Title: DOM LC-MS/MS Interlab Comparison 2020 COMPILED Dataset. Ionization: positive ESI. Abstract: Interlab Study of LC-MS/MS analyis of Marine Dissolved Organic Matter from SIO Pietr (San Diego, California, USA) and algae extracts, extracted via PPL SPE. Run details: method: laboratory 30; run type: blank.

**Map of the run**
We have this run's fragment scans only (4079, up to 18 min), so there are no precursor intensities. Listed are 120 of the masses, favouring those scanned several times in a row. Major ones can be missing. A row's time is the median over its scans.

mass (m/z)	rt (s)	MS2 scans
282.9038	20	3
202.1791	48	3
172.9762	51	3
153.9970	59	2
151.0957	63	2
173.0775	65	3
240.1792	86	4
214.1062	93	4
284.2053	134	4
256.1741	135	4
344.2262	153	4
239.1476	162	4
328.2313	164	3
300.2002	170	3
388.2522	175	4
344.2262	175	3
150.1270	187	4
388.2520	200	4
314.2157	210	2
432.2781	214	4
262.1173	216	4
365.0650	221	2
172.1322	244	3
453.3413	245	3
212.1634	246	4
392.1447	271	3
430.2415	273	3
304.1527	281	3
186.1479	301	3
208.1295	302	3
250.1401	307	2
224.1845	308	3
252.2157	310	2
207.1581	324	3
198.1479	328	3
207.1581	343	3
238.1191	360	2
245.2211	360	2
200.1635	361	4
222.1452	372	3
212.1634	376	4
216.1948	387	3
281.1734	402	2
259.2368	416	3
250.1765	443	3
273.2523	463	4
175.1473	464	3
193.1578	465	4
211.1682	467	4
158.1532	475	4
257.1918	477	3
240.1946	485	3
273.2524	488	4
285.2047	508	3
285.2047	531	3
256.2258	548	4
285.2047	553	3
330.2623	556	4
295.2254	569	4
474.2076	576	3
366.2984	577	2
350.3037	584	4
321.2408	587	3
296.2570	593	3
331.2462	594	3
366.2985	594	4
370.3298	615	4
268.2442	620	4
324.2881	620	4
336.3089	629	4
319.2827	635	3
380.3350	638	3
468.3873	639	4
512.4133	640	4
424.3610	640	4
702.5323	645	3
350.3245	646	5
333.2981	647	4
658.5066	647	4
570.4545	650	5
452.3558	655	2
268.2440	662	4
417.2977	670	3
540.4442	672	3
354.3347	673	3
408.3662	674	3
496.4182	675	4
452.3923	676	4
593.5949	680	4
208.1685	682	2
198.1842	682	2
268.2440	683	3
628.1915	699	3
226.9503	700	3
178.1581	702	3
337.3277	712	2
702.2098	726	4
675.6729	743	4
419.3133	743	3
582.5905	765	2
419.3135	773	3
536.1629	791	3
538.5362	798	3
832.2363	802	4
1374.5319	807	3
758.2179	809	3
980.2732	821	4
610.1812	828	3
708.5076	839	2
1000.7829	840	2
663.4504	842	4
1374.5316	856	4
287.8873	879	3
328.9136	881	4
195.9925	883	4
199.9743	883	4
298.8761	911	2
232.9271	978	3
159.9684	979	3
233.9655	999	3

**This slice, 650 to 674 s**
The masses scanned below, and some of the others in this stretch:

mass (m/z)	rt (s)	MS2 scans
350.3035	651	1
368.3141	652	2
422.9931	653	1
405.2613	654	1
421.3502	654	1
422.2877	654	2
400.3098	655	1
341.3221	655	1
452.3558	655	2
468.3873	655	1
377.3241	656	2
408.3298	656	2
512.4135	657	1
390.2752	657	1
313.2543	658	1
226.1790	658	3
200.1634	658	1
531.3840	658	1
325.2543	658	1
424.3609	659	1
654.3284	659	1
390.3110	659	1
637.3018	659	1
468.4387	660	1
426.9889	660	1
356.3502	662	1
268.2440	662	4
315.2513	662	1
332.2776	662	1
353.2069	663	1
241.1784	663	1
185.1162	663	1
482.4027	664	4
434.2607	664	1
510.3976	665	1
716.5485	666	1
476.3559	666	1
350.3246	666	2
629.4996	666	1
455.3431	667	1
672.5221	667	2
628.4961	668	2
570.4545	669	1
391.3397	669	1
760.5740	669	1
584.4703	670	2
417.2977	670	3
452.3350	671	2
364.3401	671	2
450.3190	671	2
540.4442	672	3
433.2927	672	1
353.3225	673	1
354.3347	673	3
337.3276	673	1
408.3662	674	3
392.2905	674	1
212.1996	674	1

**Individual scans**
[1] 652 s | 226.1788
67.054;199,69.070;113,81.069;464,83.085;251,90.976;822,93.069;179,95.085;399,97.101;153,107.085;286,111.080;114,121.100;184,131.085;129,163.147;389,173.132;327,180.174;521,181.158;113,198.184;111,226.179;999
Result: Ion formula probably C13H24NO2+.
Fragment ions:
m/z 226.179 C13H24NO2+ precursor
m/z 198.184 C12H24NO+ (loss of CO)
m/z 181.158 C12H21O+ (loss of CH3NO)
m/z 180.174 C12H22N+ (loss of CH2O2)
m/z 173.132 C13H17+ (loss of 2 H2O + NH3)
m/z 163.147 C12H19+ (loss of CH5NO2)
m/z 131.085 C10H11+
m/z 121.100 C9H13+
m/z 111.080 C7H11O+
m/z 107.085 C8H11+
m/z 97.101 C7H13+
m/z 95.085 C7H11+
m/z 93.069 C7H9+
m/z 83.085 C6H11+
m/z 81.069 C6H9+
m/z 69.070 C5H9+
m/z 67.054 C5H7+

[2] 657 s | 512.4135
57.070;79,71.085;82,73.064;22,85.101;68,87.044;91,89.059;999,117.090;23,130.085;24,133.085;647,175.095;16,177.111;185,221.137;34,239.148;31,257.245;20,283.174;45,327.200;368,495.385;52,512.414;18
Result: Level 3: related to the [M+NH4]+ ion of Polidocanol, CCCCCCCCCCCCOCCOCCOCCOCCOCCOCCOCCOCCOCCO, with -C4H8O2 (-88.0524 Da). Formula C26H54O8, [M+NH4]+. The link is tentative.
Fragment ions:
m/z 512.414 C26H58NO8+ precursor
m/z 495.385 C26H55O8+ (loss of NH3)
m/z 327.200 C14H31O8+
m/z 283.174 C12H27O7+
m/z 239.148 C10H23O6+
m/z 221.137 C10H21O5+
m/z 177.111 C8H17O4+
m/z 175.095 C8H15O4+
m/z 133.085 C6H13O3+
m/z 117.090 C6H13O2+
m/z 89.059 C4H9O2+
m/z 87.044 C4H7O2+
m/z 85.101 C6H13+
m/z 73.064 C4H9O+
m/z 71.085 C5H11+
m/z 57.070 C4H9+

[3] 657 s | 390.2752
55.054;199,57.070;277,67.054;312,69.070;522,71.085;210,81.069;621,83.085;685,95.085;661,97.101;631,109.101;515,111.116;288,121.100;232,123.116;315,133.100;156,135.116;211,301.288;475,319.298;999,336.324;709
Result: Low-mass fragments fit 135.116 C10H15+, 133.100 C10H13+, 123.116 C9H15+, 121.100 C9H13+, 111.116 C8H15+, 109.101 C8H13+, 97.101 C7H13+, 95.085 C7H11+, 83.085 C6H11+, 81.069 C6H9+, 71.085 C5H11+, 69.070 C5H9+, 67.054 C5H7+, 57.070 C4H9+, 55.054 C4H7+.

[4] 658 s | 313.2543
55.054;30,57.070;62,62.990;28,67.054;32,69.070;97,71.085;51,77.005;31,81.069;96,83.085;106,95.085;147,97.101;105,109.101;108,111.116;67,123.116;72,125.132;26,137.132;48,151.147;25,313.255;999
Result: Low-mass fragments fit 151.147 C11H19+, 137.132 C10H17+, 125.132 C9H17+, 123.116 C9H15+, 111.116 C8H15+, 109.101 C8H13+, 97.101 C7H13+, 95.085 C7H11+, 83.085 C6H11+, 81.069 C6H9+, 71.085 C5H11+, 69.070 C5H9+, 67.054 C5H7+, 57.070 C4H9+, 55.054 C4H7+. Ranked ion formulas (unconfirmed): C19H37OS+ 0.45.

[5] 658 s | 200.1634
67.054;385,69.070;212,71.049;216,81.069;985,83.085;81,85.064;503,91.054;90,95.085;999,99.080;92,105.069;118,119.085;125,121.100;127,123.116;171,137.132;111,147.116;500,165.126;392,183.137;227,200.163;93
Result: The ion is C11H22NO2+.
Fragment ions:
m/z 200.163 C11H22NO2+ precursor
m/z 183.137 C11H19O2+ (loss of NH3)
m/z 165.126 C11H17O+ (loss of H2O + NH3)
m/z 147.116 C11H15+ (loss of 2 H2O + NH3)
m/z 137.132 C10H17+ (loss of CH5NO2)
m/z 123.116 C9H15+ (loss of C2H7NO2)
m/z 121.100 C9H13+
m/z 119.085 C9H11+
m/z 105.069 C8H9+
m/z 99.080 C6H11O+
m/z 95.085 C7H11+
m/z 91.054 C7H7+
m/z 85.064 C5H9O+
m/z 83.085 C6H11+
m/z 81.069 C6H9+
m/z 71.049 C4H7O+
m/z 69.070 C5H9+
m/z 67.054 C5H7+

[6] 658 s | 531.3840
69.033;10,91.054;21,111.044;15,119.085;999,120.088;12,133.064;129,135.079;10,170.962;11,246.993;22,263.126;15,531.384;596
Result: Likely formula C27H56O8 ([M+Na]+, ion C27H56NaO8+). This ion alone may not settle the call.
Fragment ions:
m/z 531.384 C27H56NaO8+ precursor
m/z 133.064 C9H9O+
m/z 119.085 C9H11+

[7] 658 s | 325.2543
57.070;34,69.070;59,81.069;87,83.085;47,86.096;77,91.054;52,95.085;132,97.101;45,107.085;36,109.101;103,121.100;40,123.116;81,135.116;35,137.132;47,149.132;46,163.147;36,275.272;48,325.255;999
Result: Low-mass fragments fit 163.147 C12H19+, 149.132 C11H17+, 137.132 C10H17+, 135.116 C10H15+, 123.116 C9H15+, 121.100 C9H13+, 109.101 C8H13+, 107.085 C8H11+, 97.101 C7H13+, 95.085 C7H11+, 91.054 C7H7+, 86.096 C5H12N+, 83.085 C6H11+, 81.069 C6H9+, 69.070 C5H9+, 57.070 C4H9+. Often a marker: 91.054 (benzyl or tropylium), 86.096 (leucine or isoleucine immonium); isomers are possible.

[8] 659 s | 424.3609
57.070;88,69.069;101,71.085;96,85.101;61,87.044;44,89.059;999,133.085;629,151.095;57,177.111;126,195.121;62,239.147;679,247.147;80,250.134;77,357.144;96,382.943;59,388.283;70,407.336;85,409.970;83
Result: Likely Laureth-5, CCCCCCCCCCCCOCCOCCOCCOCCOCCO or a close isomer (C22H46O6, [M+NH4]+). Likely class: Organooxygen compounds.
Fragment ions:
m/z 407.336 C22H47O6+ (loss of NH3)
m/z 239.147 C10H23O6+
m/z 195.121 C8H19O5+
m/z 151.095 C6H15O4+
m/z 87.044 C4H7O2+
m/z 85.101 C6H13+
m/z 71.085 C5H11+
m/z 69.069 C5H9+
m/z 57.070 C4H9+

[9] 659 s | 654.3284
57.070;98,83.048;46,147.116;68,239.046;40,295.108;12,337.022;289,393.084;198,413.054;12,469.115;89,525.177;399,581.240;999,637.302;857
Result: [M+NH4]+ of C33H50O8P2; best candidate, uncertain: CC(C)(C)c1ccc(OP2(=O)OCC3(CO2)COP(=O)(Oc2ccc(C(C)(C)C)cc2C(C)(C)C)OC3)c(C(C)(C)C)c1.
Fragment ions:
m/z 637.302 C33H51O8P2+ (loss of NH3)
m/z 581.240 C29H43O8P2+ (loss of C4H11N)
m/z 525.177 C25H35O8P2+
m/z 469.115 C21H27O8P2+
m/z 393.084 C15H23O8P2+
m/z 337.022 C11H15O8P2+
m/z 239.046 C11H12O4P+
m/z 147.116 C11H15+
m/z 83.048 C5H7O+
m/z 57.070 C4H9+
Candidates for C33H50O8P2 [M+NH4]+, with the chance of each:
CC(C)(C)c1ccc(OP2(=O)OCC3(CO2)COP(=O)(Oc2ccc(C(C)(C)C)cc2C(C)(C)C)OC3)c(C(C)(C)C)c1: 0.66
something else: 0.34

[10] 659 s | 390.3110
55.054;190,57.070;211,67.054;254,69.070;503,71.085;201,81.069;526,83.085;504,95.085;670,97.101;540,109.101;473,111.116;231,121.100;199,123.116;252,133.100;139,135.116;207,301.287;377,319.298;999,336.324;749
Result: Low-mass fragments fit 135.116 C10H15+, 133.100 C10H13+, 123.116 C9H15+, 121.100 C9H13+, 111.116 C8H15+, 109.101 C8H13+, 97.101 C7H13+, 95.085 C7H11+, 83.085 C6H11+, 81.069 C6H9+, 71.085 C5H11+, 69.070 C5H9+, 67.054 C5H7+, 57.070 C4H9+, 55.054 C4H7+.

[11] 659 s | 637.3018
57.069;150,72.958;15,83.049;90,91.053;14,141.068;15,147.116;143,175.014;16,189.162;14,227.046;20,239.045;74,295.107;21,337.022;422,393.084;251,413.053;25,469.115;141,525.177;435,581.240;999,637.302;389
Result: Elutes with scan 9, and the two masses fit one molecule, C33H50O8P2, as [M+NH4]+ there and [M+H]+ here. [M+H]+ of C33H50O8P2; best candidate, uncertain: CC(C)(C)c1ccc(OP2(=O)OCC3(CO2)COP(=O)(Oc2ccc(C(C)(C)C)cc2C(C)(C)C)OC3)c(C(C)(C)C)c1. Likely class: Organic phosphoric acids and derivatives.
Fragment ions:
m/z 637.302 C33H51O8P2+ precursor
m/z 581.240 C29H43O8P2+ (loss of C4H8)
m/z 525.177 C25H35O8P2+
m/z 469.115 C21H27O8P2+
m/z 393.084 C15H23O8P2+
m/z 337.022 C11H15O8P2+
m/z 239.045 C11H12O4P+
m/z 147.116 C11H15+
m/z 83.049 C5H7O+
m/z 57.069 C4H9+
Candidates for C33H50O8P2 [M+H]+, with the chance of each:
CC(C)(C)c1ccc(OP2(=O)OCC3(CO2)COP(=O)(Oc2ccc(C(C)(C)C)cc2C(C)(C)C)OC3)c(C(C)(C)C)c1: 0.65
something else: 0.35

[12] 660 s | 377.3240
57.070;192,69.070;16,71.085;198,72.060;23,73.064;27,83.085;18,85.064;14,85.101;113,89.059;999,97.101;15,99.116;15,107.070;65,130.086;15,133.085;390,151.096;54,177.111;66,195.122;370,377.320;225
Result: Tentatively 2-[2-[2-(2-tridecoxyethoxy)ethoxy]ethoxy]ethanol, CCCCCCCCCCCCCOCCOCCOCCOCCO or a related isomer (C21H44O5, [M+H]+).
Fragment ions:
m/z 377.320 C21H45O5+ precursor
m/z 195.122 C8H19O5+
m/z 151.096 C6H15O4+
m/z 107.070 C4H11O3+
m/z 85.101 C6H13+
m/z 71.085 C5H11+
m/z 57.070 C4H9+

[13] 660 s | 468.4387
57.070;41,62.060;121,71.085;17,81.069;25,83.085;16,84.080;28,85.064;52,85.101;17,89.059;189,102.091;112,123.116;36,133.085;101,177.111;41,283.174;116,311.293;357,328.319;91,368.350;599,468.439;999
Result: Tentatively CCCCCCCCCCCCCCCCCC(=O)OCCN1C(C)(C)CC(O)CC1(C)C or a related isomer (C29H57NO3, [M+H]+).
Fragment ions:
m/z 468.439 C29H58NO3+ precursor
m/z 368.350 C23H46NO2+
m/z 328.319 C20H42NO2+
m/z 311.293 C20H39O2+
m/z 123.116 C9H15+
m/z 102.091 C5H12NO+
m/z 85.064 C5H9O+
m/z 84.080 C5H10N+
m/z 81.069 C6H9+
m/z 62.060 C2H8NO+
m/z 57.070 C4H9+
Candidates for C29H57NO3 [M+H]+, with the chance of each:
CCCCCCCCCCCCCCCCCC(=O)OCCN1C(C)(C)CC(O)CC1(C)C: 0.39
something else: 0.61

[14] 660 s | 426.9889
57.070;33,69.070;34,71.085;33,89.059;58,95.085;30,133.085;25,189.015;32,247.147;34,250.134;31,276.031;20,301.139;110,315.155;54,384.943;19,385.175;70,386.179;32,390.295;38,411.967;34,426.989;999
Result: Neutral losses: C3H6 to 384.943. Low-mass fragments fit 133.085 C6H13O3+, 95.085 C7H11+, 89.059 C4H9O2+, 71.085 C5H11+, 69.070 C5H9+, 57.070 C4H9+. Often a marker: 133.085 (polyethylene glycol unit), 89.059 (polyethylene glycol unit); isomers are possible.

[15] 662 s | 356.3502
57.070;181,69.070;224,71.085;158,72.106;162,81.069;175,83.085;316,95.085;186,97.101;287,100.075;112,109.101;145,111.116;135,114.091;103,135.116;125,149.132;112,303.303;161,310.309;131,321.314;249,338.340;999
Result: The ion is C22H46NO2+.
Fragment ions:
m/z 338.340 C22H44NO+ (loss of H2O)
m/z 321.314 C22H41O+ (loss of H2O + NH3)
m/z 310.309 C20H40NO+ (loss of C2H6O)
m/z 303.303 C22H39+ (loss of 2 H2O + NH3)
m/z 149.132 C11H17+
m/z 135.116 C10H15+
m/z 114.091 C6H12NO+
m/z 111.116 C8H15+
m/z 109.101 C8H13+
m/z 100.075 C5H10NO+
m/z 97.101 C7H13+
m/z 95.085 C7H11+
m/z 83.085 C6H11+
m/z 81.069 C6H9+
m/z 71.085 C5H11+
m/z 69.070 C5H9+
m/z 57.070 C4H9+

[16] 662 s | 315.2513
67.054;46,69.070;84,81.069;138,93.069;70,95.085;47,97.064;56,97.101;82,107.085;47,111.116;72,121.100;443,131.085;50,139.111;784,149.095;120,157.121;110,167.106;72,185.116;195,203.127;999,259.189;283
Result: [M+H]+ of Dibutyl sebacate (C18H34O4); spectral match. CCCCOC(=O)CCCCCCCCC(=O)OCCCC.
Fragment ions:
m/z 259.189 C14H27O4+ (piece *OC(=O)CCCCCCCCC(=O)OCCCC)
m/z 203.127 C10H19O4+
m/z 185.116 C10H17O3+
m/z 167.106 C10H15O2+
m/z 157.121 C9H17O2+ (piece *CCCCC(=O)OCCCC)
m/z 149.095 C10H13O+
m/z 139.111 C9H15O+
m/z 131.085 C10H11+
m/z 121.100 C9H13+
m/z 111.116 C8H15+
m/z 107.085 C8H11+
m/z 97.101 C7H13+
m/z 97.064 C6H9O+
m/z 95.085 C7H11+
m/z 93.069 C7H9+
m/z 81.069 C6H9+
m/z 69.070 C5H9+
m/z 67.054 C5H7+

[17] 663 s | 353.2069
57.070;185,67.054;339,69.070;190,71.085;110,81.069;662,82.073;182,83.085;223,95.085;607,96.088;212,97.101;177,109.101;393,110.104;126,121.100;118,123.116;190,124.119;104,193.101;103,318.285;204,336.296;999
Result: Elutes with scan 16, and the two masses fit one molecule, C18H34O4, as [M+H]+ there and [M+K]+ here. The ion is then C18H34KO4+.
Fragment ions:
m/z 123.116 C9H15+
m/z 121.100 C9H13+
m/z 109.101 C8H13+
m/z 97.101 C7H13+
m/z 95.085 C7H11+
m/z 83.085 C6H11+
m/z 81.069 C6H9+
m/z 71.085 C5H11+
m/z 69.070 C5H9+
m/z 67.054 C5H7+
m/z 57.070 C4H9+

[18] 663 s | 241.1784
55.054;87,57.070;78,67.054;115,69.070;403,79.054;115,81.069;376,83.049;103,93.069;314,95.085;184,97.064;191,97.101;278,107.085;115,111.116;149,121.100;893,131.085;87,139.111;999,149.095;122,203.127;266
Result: The ion is C14H25O3+.
Fragment ions:
m/z 139.111 C9H15O+
m/z 131.085 C10H11+
m/z 121.100 C9H13+
m/z 111.116 C8H15+
m/z 107.085 C8H11+
m/z 97.101 C7H13+
m/z 97.064 C6H9O+
m/z 95.085 C7H11+
m/z 93.069 C7H9+
m/z 83.049 C5H7O+
m/z 81.069 C6H9+
m/z 79.054 C6H7+
m/z 69.070 C5H9+
m/z 67.054 C5H7+
m/z 57.070 C4H9+
m/z 55.054 C4H7+

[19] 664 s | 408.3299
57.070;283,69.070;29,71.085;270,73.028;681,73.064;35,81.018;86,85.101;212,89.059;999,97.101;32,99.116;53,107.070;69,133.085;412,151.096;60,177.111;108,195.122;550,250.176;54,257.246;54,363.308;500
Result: Tentatively 2-[2-[2-(2-dodecoxyethoxy)ethoxy]ethoxy]ethyl formate, CCCCCCCCCCCCOCCOCCOCCOCCOC=O or a related isomer (C21H42O6, [M+NH4]+).
Fragment ions:
m/z 363.308 C20H43O5+ (loss of CH3NO)
m/z 257.246 C16H33O2+
m/z 195.122 C8H19O5+
m/z 151.096 C6H15O4+
m/z 107.070 C4H11O3+
m/z 99.116 C7H15+
m/z 85.101 C6H13+
m/z 73.028 C3H5O2+
m/z 71.085 C5H11+
m/z 57.070 C4H9+

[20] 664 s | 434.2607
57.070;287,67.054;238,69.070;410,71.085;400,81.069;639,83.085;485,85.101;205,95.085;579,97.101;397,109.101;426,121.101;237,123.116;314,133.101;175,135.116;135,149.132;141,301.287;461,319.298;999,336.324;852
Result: Low-mass fragments fit 149.132 C11H17+, 135.116 C10H15+, 133.101 C10H13+, 123.116 C9H15+, 121.101 C9H13+, 109.101 C8H13+, 97.101 C7H13+, 95.085 C7H11+, 85.101 C6H13+, 83.085 C6H11+, 81.069 C6H9+, 71.085 C5H11+, 69.070 C5H9+, 67.054 C5H7+, 57.070 C4H9+.

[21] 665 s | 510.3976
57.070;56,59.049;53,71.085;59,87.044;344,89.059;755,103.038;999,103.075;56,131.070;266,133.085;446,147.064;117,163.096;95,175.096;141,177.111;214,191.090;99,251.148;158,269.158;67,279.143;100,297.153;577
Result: Likely formula C26H52O8 ([M+NH4]+, ion C26H56NO8+).
Fragment ions:
m/z 297.153 C12H25O8+
m/z 279.143 C12H23O7+
m/z 269.158 C11H25O7+
m/z 251.148 C11H23O6+
m/z 191.090 C8H15O5+
m/z 177.111 C8H17O4+
m/z 175.096 C8H15O4+
m/z 163.096 C7H15O4+
m/z 147.064 C6H11O4+
m/z 133.085 C6H13O3+
m/z 131.070 C6H11O3+
m/z 103.075 C5H11O2+
m/z 103.038 C4H7O3+
m/z 89.059 C4H9O2+
m/z 87.044 C4H7O2+
m/z 71.085 C5H11+
m/z 59.049 C3H7O+
m/z 57.070 C4H9+
Candidates for C26H52O8 [M+NH4]+, with the chance of each:
CCCCCCCCCCCCCCOCCOCCOCCOCCOCCOCC(=O)O: 0.13
something else: 0.87

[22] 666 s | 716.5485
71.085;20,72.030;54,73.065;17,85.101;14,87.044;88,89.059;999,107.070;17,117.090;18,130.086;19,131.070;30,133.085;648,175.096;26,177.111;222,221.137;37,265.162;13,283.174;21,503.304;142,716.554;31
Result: Likely formula C36H74O12 ([M+NH4]+, ion C36H78NO12+). Likely class: Organooxygen compounds.
Fragment ions:
m/z 716.554 C36H78NO12+ precursor
m/z 503.304 C22H47O12+
m/z 177.111 C8H17O4+
m/z 133.085 C6H13O3+
m/z 89.059 C4H9O2+
m/z 87.044 C4H7O2+
Candidates for C36H74O12 [M+NH4]+, with the chance of each:
CCCCCCCCCCCCCCOCCOCCOCCOCCOCCOCCOCCOCCOCCOCCOCCO: 0.46
something else: 0.54

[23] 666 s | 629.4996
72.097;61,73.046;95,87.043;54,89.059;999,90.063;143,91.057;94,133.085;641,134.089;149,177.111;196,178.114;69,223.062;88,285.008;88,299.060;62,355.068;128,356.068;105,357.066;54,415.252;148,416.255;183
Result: Likely formula C32H66O10 ([M+NH4]+, ion C32H70NO10+). What was isolated is the M+1 isotope of that ion.

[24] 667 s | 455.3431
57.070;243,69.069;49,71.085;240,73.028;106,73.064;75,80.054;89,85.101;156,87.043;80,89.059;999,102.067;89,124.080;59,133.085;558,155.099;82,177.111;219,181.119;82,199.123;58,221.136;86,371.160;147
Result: Low-mass fragments fit 133.085 C6H13O3+, 89.059 C4H9O2+, 87.043 C4H7O2+, 85.101 C6H13+, 73.064 C4H9O+, 73.028 C3H5O2+, 71.085 C5H11+, 57.070 C4H9+. Often a marker: 133.085 (polyethylene glycol unit), 89.059 (polyethylene glycol unit); isomers are possible.

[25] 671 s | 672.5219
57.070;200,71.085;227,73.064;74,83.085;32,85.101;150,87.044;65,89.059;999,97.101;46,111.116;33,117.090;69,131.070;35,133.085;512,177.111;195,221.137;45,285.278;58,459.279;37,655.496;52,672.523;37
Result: Tentatively CCCCCCCCCCCCCCOCCOCCOCCOCCOCCOCCOCCOCCOCCOCCO or a related isomer (C34H70O11, [M+NH4]+).
Fragment ions:
m/z 672.523 C34H74NO11+ precursor
m/z 655.496 C34H71O11+ (loss of NH3)
m/z 285.278 C18H37O2+
m/z 221.137 C10H21O5+
m/z 177.111 C8H17O4+
m/z 133.085 C6H13O3+
m/z 117.090 C6H13O2+
m/z 97.101 C7H13+
m/z 89.059 C4H9O2+
m/z 87.044 C4H7O2+
m/z 85.101 C6H13+
m/z 73.064 C4H9O+
m/z 71.085 C5H11+
m/z 57.070 C4H9+

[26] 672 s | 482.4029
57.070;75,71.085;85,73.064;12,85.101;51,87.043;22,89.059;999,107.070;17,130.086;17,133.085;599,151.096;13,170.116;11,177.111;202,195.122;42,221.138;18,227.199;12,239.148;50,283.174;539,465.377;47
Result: Likely formula C25H52O7 ([M+NH4]+, ion C25H56NO7+).
Fragment ions:
m/z 465.377 C25H53O7+ (loss of NH3)
m/z 283.174 C12H27O7+
m/z 239.148 C10H23O6+
m/z 195.122 C8H19O5+
m/z 85.101 C6H13+
m/z 71.085 C5H11+
m/z 57.070 C4H9+
Candidates for C25H52O7 [M+NH4]+, with the chance of each:
CCCCCCCCCCCCCOCCOCCOCCOCCOCCOCCO: 0.27
CCCCCCCCCCCC(C)OCCOCCOCCOCCOCCOCCO (in silico): 0.08
something else: 0.65

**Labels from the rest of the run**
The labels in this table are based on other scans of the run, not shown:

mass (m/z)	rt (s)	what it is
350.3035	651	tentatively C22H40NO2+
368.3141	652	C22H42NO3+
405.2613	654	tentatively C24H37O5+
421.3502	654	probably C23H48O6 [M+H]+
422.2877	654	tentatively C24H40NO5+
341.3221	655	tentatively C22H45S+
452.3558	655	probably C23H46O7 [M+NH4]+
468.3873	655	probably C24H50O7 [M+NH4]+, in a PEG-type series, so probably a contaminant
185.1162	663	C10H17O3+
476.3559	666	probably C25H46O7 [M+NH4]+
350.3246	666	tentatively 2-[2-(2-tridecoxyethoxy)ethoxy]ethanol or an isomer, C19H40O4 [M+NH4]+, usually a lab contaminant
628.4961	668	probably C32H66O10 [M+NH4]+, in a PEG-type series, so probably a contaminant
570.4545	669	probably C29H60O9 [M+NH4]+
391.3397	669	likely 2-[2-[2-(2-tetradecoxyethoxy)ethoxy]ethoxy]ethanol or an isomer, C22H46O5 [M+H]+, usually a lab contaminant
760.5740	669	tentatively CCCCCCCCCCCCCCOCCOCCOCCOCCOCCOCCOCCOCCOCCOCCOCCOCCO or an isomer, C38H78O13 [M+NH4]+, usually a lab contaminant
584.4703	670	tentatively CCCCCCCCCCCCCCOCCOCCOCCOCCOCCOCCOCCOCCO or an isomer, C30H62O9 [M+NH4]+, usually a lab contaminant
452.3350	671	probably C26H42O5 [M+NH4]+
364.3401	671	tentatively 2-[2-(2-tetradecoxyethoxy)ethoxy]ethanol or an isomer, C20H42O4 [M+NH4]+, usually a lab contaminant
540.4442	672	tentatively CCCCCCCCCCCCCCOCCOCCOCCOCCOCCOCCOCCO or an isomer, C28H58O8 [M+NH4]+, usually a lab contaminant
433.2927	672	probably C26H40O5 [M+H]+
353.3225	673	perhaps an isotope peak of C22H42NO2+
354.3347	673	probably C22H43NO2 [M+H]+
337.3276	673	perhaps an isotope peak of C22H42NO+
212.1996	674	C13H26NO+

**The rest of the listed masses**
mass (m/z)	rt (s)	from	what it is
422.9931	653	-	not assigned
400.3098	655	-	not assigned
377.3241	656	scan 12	tentatively 2-[2-[2-(2-tridecoxyethoxy)ethoxy]ethoxy]ethanol or an isomer, C21H44O5 [M+H]+, usually a lab contaminant
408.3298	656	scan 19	tentatively 2-[2-[2-(2-dodecoxyethoxy)ethoxy]ethoxy]ethyl formate or an isomer, C21H42O6 [M+NH4]+, usually a lab contaminant
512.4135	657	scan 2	probably C26H54O8 [M+NH4]+, in a PEG-type series, so probably a contaminant
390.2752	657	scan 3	not assigned
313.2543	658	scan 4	not assigned
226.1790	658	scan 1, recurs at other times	tentatively C13H24NO2+ (perhaps background, or a peak's tail)
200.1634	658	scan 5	C11H22NO2+
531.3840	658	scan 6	probably C27H56O8 [M+Na]+
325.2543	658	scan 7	not assigned
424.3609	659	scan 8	likely Laureth-5 or an isomer, C22H46O6 [M+NH4]+, usually a lab contaminant
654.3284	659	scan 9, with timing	probably [M+NH4]+ of the molecule that gives 637.3018 (C33H50O8P2), usually a lab contaminant
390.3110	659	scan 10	not assigned
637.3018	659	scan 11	tentatively CC(C)(C)c1ccc(OP2(=O)OCC3(CO2)COP(=O)(Oc2ccc(C(C)(C)C)cc2C(C)(C)C)OC3)c(C(C)(C)C)c1, C33H50O8P2 [M+H]+, usually a lab contaminant
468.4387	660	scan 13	tentatively CCCCCCCCCCCCCCCCCC(=O)OCCN1C(C)(C)CC(O)CC1(C)C or an isomer, C29H57NO3 [M+H]+, usually a lab contaminant
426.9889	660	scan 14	not assigned
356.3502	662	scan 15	C22H46NO2+
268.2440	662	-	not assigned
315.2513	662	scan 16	putatively Dibutyl sebacate, C18H34O4 [M+H]+, usually a lab contaminant
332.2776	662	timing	probably [M+NH4]+ of the molecule that gives 315.2513 (putatively Dibutyl sebacate), usually a lab contaminant
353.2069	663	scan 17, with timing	probably [M+K]+ of the molecule that gives 315.2513 (putatively Dibutyl sebacate), usually a lab contaminant
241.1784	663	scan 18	C14H25O3+
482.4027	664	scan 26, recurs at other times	probably C25H52O7 [M+NH4]+ (perhaps background, or a peak's tail)
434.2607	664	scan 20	not assigned
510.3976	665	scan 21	probably C26H52O8 [M+NH4]+
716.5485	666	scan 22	probably C36H74O12 [M+NH4]+, in a PEG-type series, so probably a contaminant
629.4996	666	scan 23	perhaps an isotope peak of C32H70NO10+
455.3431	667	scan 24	not assigned
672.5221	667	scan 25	tentatively CCCCCCCCCCCCCCOCCOCCOCCOCCOCCOCCOCCOCCOCCOCCO or an isomer, C34H70O11 [M+NH4]+, usually a lab contaminant
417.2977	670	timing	probably [M+H-H2O]+ of the molecule that gives 452.3350 (C26H42O5)
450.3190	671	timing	probably [M+NH4]+ of the molecule that gives 433.2927 (C26H40O5)
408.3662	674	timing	probably [M+NH4]+ of the molecule that gives 391.3397 (C22H46O5), usually a lab contaminant
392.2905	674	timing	probably [M+K]+ of the molecule that gives 354.3347 (C22H43NO2)

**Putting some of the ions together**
- At 659 s, 2 masses probably come from one molecule, tentatively CC(C)(C)c1ccc(OP2(=O)OCC3(CO2)COP(=O)(Oc2ccc(C(C)(C)C)cc2C(C)(C)C)OC3)c(C(C)(C)C)c1 (C33H50O8P2), usually a lab contaminant: 637.3018 [M+H]+ and 654.3284 [M+NH4]+.
- At 662 s, 3 masses probably come from one molecule, putatively Dibutyl sebacate (C18H34O4), usually a lab contaminant: 315.2513 [M+H]+, 332.2776 [M+NH4]+ and 353.2069 [M+K]+.
- At 669 s, 2 masses probably come from one molecule, likely 2-[2-[2-(2-tetradecoxyethoxy)ethoxy]ethoxy]ethanol or an isomer (C22H46O5), usually a lab contaminant: 391.3397 [M+H]+ and 408.3662 [M+NH4]+.
- At 671 s, 2 masses probably come from one molecule, C26H42O5: 452.3350 [M+NH4]+ and 417.2977 [M+H-H2O]+.
- At 672 s, 2 masses probably come from one molecule, C26H40O5: 433.2927 [M+H]+ and 450.3190 [M+NH4]+.
- At 673 s, 2 masses probably come from one molecule, C22H43NO2: 354.3347 [M+H]+ and 392.2905 [M+K]+.